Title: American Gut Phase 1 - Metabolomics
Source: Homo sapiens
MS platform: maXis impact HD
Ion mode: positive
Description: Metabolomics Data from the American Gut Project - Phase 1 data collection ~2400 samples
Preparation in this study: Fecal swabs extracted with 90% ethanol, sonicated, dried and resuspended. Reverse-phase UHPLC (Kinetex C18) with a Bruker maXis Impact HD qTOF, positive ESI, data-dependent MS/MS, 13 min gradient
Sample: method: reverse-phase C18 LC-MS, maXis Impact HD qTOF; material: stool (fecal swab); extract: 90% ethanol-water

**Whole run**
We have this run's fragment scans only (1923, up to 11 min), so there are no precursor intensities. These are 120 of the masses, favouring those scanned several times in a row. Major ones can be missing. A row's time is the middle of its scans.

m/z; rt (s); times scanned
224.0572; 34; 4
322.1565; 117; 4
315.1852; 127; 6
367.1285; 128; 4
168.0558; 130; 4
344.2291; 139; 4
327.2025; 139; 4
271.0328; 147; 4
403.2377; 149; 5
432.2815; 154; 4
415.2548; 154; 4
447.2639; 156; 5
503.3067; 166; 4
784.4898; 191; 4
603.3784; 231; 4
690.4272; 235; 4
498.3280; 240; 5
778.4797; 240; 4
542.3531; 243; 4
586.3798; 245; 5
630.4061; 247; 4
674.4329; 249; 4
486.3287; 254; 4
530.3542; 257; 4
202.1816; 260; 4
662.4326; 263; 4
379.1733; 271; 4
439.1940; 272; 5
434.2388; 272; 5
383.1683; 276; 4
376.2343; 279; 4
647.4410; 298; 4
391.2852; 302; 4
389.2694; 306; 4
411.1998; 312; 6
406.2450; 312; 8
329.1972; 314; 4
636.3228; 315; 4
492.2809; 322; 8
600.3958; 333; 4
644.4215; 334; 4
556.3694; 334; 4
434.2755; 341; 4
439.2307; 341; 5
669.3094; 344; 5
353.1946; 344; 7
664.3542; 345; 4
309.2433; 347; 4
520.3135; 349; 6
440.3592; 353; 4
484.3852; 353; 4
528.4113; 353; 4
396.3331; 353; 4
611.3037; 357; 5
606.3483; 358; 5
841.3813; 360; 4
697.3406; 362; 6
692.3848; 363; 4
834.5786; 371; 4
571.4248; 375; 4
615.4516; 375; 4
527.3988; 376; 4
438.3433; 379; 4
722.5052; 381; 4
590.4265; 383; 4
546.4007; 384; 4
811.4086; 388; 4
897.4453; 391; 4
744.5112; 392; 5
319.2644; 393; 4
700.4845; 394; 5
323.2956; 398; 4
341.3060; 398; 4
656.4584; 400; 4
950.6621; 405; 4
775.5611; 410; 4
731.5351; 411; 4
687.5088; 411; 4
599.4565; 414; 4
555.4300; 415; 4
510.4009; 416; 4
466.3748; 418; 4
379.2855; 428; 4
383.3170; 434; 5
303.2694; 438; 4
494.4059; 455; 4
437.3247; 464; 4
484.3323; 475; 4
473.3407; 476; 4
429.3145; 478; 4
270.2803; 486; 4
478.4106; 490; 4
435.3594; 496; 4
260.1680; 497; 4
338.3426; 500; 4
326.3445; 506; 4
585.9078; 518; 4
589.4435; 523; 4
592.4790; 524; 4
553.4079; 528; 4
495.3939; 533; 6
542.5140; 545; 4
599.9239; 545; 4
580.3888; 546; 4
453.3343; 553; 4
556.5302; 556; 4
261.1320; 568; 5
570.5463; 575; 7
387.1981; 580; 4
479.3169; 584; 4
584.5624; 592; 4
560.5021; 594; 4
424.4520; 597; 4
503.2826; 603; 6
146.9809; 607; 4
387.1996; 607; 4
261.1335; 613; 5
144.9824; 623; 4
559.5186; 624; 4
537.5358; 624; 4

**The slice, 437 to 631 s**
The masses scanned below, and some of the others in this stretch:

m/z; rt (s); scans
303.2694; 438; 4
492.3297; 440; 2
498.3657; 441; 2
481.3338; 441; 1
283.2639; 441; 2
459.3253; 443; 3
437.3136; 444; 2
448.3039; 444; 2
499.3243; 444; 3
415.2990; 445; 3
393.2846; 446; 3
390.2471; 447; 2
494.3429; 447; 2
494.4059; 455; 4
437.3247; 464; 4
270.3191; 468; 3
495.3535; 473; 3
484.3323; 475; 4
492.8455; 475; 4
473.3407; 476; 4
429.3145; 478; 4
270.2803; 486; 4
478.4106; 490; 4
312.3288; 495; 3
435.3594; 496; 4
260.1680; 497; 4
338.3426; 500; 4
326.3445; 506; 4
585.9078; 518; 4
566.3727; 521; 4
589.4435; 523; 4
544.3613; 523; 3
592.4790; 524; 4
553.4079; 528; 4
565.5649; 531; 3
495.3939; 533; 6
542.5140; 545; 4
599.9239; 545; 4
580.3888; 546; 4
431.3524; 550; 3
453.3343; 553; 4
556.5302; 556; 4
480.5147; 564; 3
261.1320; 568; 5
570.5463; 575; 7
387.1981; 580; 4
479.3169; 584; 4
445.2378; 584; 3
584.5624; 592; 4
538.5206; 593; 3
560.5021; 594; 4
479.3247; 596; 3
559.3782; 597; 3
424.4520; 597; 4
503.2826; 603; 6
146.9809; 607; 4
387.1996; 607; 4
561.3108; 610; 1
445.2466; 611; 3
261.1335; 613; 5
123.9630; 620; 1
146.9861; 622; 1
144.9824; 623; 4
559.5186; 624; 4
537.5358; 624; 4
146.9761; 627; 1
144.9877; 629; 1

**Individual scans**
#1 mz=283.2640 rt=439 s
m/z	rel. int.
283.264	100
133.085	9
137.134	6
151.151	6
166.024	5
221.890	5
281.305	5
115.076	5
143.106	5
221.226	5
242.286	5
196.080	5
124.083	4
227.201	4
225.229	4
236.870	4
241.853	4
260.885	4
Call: Composition C18H35O2+; not identified further. This scan alone may not settle the call.

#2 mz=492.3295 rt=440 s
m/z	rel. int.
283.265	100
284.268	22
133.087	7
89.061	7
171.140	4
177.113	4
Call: Tentative composition C28H46NO6+. This scan alone may not settle the call.

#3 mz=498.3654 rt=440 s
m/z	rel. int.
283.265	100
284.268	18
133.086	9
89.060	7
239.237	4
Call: Small ions: 89.060 C4H9O2+.

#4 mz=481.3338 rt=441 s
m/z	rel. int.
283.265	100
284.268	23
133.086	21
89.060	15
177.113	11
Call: Small ions: 89.060 C4H9O2+. Often a marker: 89.060 (polyethylene glycol unit); isomers are possible.

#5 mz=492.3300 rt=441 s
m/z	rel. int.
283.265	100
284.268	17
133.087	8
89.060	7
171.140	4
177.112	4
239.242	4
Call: Tentative composition C28H46NO6+. This scan alone may not settle the call.

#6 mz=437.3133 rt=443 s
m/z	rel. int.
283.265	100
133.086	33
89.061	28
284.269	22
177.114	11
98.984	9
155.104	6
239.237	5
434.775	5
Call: Tentative composition C28H41N2O2+. This scan alone may not settle the call.

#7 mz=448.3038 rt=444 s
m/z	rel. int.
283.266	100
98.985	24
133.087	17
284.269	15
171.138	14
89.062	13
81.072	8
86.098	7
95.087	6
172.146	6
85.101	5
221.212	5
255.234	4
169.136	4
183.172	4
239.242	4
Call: Composition C26H42NO5+; not identified further. This scan alone may not settle the call.

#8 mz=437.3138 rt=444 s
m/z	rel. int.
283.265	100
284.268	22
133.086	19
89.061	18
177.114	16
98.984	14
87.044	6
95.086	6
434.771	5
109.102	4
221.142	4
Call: Tentative composition C28H41N2O2+. This scan alone may not settle the call.

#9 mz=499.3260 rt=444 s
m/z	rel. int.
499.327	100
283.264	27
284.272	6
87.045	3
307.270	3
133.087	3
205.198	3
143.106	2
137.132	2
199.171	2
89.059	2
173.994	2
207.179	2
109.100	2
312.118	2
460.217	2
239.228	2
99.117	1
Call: Small ions: 137.132 C10H17+, 109.100 C8H13+, 99.117 C7H15+, 89.059 C4H9O2+, 87.045 C4H7O2+.

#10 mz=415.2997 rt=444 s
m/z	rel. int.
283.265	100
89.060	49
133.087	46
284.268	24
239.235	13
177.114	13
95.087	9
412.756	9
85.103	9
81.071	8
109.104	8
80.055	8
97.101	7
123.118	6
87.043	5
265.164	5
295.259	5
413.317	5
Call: Small ions: 97.101 C7H13+, 89.060 C4H9O2+, 87.043 C4H7O2+. Often a marker: 89.060 (polyethylene glycol unit); isomers are possible.

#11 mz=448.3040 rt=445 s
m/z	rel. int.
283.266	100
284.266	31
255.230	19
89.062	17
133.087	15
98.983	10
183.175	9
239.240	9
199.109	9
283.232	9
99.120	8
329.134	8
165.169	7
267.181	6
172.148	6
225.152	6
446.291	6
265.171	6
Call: Composition C26H42NO5+; not identified further. This scan alone may not settle the call. Much of the strong signal is not assigned to this ion.

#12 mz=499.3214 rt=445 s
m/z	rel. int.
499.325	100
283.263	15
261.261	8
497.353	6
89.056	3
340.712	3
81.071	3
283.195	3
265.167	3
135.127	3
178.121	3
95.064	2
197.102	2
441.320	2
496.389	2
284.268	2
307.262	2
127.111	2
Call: Small ions: 81.071 C6H9+.

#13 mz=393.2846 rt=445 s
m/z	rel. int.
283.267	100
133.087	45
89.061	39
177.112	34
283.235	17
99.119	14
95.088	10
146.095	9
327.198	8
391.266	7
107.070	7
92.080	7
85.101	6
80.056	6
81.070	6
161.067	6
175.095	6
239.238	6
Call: Small ions: 146.095 C10H12N+, 107.070 C4H11O3+, 85.101 C6H13+, 81.070 C6H9+.

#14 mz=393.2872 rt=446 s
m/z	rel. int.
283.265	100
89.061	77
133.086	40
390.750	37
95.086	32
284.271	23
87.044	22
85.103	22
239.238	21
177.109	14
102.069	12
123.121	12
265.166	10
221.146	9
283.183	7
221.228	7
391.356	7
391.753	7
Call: Tentative composition C20H41O7+. This scan alone may not settle the call.

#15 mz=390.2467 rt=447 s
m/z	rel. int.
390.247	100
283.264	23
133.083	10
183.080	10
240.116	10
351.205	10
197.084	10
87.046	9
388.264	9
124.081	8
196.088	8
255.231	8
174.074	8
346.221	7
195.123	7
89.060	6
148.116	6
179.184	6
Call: Tentative composition C23H36NO2S+. This scan alone may not settle the call.

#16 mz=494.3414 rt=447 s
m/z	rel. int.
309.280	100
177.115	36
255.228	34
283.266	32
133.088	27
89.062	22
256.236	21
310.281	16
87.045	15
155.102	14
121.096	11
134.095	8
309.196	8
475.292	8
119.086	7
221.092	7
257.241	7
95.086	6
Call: Small ions: 134.095 C9H12N+, 119.086 C9H11+, 95.086 C7H11+, 87.045 C4H7O2+.

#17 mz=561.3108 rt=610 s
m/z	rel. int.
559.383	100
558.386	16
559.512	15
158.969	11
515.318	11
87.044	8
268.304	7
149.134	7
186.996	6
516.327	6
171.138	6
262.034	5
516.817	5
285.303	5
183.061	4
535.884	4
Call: Small ions: 171.138 C10H19O2+, 87.044 C4H7O2+.

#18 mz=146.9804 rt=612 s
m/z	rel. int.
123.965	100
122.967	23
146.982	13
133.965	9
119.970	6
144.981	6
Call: Likely inorganic or metal-containing ion. Estimated probability 0.80.

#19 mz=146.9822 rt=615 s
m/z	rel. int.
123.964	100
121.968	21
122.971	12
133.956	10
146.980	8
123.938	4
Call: Likely inorganic or metal-containing ion. Estimated probability 0.80.

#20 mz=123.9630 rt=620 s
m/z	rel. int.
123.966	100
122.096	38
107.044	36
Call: Likely inorganic or metal-containing ion. This scan alone may not settle the call. Estimated probability 0.50.

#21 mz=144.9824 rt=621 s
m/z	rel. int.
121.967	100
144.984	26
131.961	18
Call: Likely inorganic or metal-containing ion. Estimated probability 0.80.

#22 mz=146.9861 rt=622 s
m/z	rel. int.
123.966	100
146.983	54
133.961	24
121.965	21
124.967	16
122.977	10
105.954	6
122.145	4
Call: Likely inorganic or metal-containing ion. Estimated probability 0.80.

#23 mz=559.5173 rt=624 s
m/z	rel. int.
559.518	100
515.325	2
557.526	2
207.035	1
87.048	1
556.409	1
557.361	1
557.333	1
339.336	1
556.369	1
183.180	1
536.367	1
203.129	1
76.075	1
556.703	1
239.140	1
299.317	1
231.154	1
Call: Tentative composition C34H68N2NaO2+. Another ion of the same compound would help confirm this.

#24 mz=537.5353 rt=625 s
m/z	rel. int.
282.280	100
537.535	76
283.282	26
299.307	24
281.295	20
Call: Tentatively N-[2-(hexadecanoylamino)ethyl]hexadecanamide, CCCCCCCCCCCCCCCC(=O)NCCNC(=O)CCCCCCCCCCCCCCC or a related isomer (C34H68N2O2, [M+H]+). This scan alone may not settle the call. Estimated probability 0.63.
Annotated peaks: 537.535 = C34H69N2O2+ precursor; 282.280 = C18H36NO+; 281.295 = C18H37N2+

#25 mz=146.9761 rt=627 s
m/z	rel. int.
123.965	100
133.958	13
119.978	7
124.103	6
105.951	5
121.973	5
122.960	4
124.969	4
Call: Likely inorganic or metal-containing ion. Estimated probability 0.80.

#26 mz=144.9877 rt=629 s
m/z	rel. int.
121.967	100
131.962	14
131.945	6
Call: Likely inorganic or metal-containing ion. This scan alone may not settle the call. Estimated probability 0.61.

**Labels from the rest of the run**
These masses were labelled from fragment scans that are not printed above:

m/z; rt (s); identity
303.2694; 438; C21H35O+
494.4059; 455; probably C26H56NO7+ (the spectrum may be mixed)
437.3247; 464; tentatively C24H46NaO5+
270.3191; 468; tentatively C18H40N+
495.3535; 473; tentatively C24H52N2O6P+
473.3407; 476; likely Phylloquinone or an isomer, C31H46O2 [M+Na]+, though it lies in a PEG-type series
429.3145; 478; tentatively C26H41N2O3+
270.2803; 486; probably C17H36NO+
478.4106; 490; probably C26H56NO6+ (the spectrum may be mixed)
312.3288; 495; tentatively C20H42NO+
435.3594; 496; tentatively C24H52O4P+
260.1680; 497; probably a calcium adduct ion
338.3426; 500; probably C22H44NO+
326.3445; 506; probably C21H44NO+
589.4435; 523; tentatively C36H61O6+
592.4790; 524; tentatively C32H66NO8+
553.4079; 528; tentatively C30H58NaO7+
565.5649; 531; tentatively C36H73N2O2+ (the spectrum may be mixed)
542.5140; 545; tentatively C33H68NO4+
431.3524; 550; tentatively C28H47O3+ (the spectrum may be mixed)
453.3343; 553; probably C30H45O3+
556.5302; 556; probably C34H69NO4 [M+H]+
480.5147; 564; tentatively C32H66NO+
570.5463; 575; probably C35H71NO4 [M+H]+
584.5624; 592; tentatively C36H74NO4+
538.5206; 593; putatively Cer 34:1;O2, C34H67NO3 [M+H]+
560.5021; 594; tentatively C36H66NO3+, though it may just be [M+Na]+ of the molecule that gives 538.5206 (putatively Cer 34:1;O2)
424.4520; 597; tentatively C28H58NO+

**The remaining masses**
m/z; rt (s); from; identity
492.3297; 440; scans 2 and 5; tentatively C28H46NO6+
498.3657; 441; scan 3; unassigned
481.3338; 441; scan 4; unassigned
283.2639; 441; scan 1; probably C18H35O2+
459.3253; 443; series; probably a PEG-type polymer or detergent, one of a series with steps of C2H4O
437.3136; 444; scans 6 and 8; tentatively C28H41N2O2+
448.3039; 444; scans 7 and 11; probably C26H42NO5+
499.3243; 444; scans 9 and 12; unassigned
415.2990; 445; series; probably a PEG-type polymer or detergent, one of a series with steps of C2H4O
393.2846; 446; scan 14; tentatively C20H41O7+, in a PEG-type series, so probably a contaminant
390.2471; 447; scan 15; tentatively C23H36NO2S+
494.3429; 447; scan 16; unassigned
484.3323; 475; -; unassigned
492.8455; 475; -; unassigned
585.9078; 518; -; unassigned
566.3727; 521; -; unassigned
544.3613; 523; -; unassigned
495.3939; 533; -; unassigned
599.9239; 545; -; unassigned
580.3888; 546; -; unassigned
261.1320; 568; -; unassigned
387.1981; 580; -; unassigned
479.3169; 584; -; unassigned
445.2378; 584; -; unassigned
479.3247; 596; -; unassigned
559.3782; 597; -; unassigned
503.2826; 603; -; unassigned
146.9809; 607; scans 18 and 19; probably an inorganic or metal-containing ion
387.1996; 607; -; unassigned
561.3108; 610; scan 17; unassigned
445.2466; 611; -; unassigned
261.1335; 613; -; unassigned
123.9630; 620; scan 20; probably an inorganic or metal-containing ion
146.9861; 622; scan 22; probably an inorganic or metal-containing ion
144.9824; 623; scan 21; probably an inorganic or metal-containing ion
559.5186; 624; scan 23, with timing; probably [M+Na]+ of the molecule that gives 537.5358 (tentatively N-[2-(hexadecanoylamino)ethyl]hexadecanamide or an isomer), usually a lab contaminant
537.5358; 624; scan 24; tentatively N-[2-(hexadecanoylamino)ethyl]hexadecanamide or an isomer, C34H68N2O2 [M+H]+, usually a lab contaminant
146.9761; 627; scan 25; probably an inorganic or metal-containing ion
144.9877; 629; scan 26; probably an inorganic or metal-containing ion

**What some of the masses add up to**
- At 624 s, 2 masses probably come from one molecule, tentatively N-[2-(hexadecanoylamino)ethyl]hexadecanamide or an isomer (C34H68N2O2), usually a lab contaminant: 537.5358 [M+H]+ and 559.5186 [M+Na]+.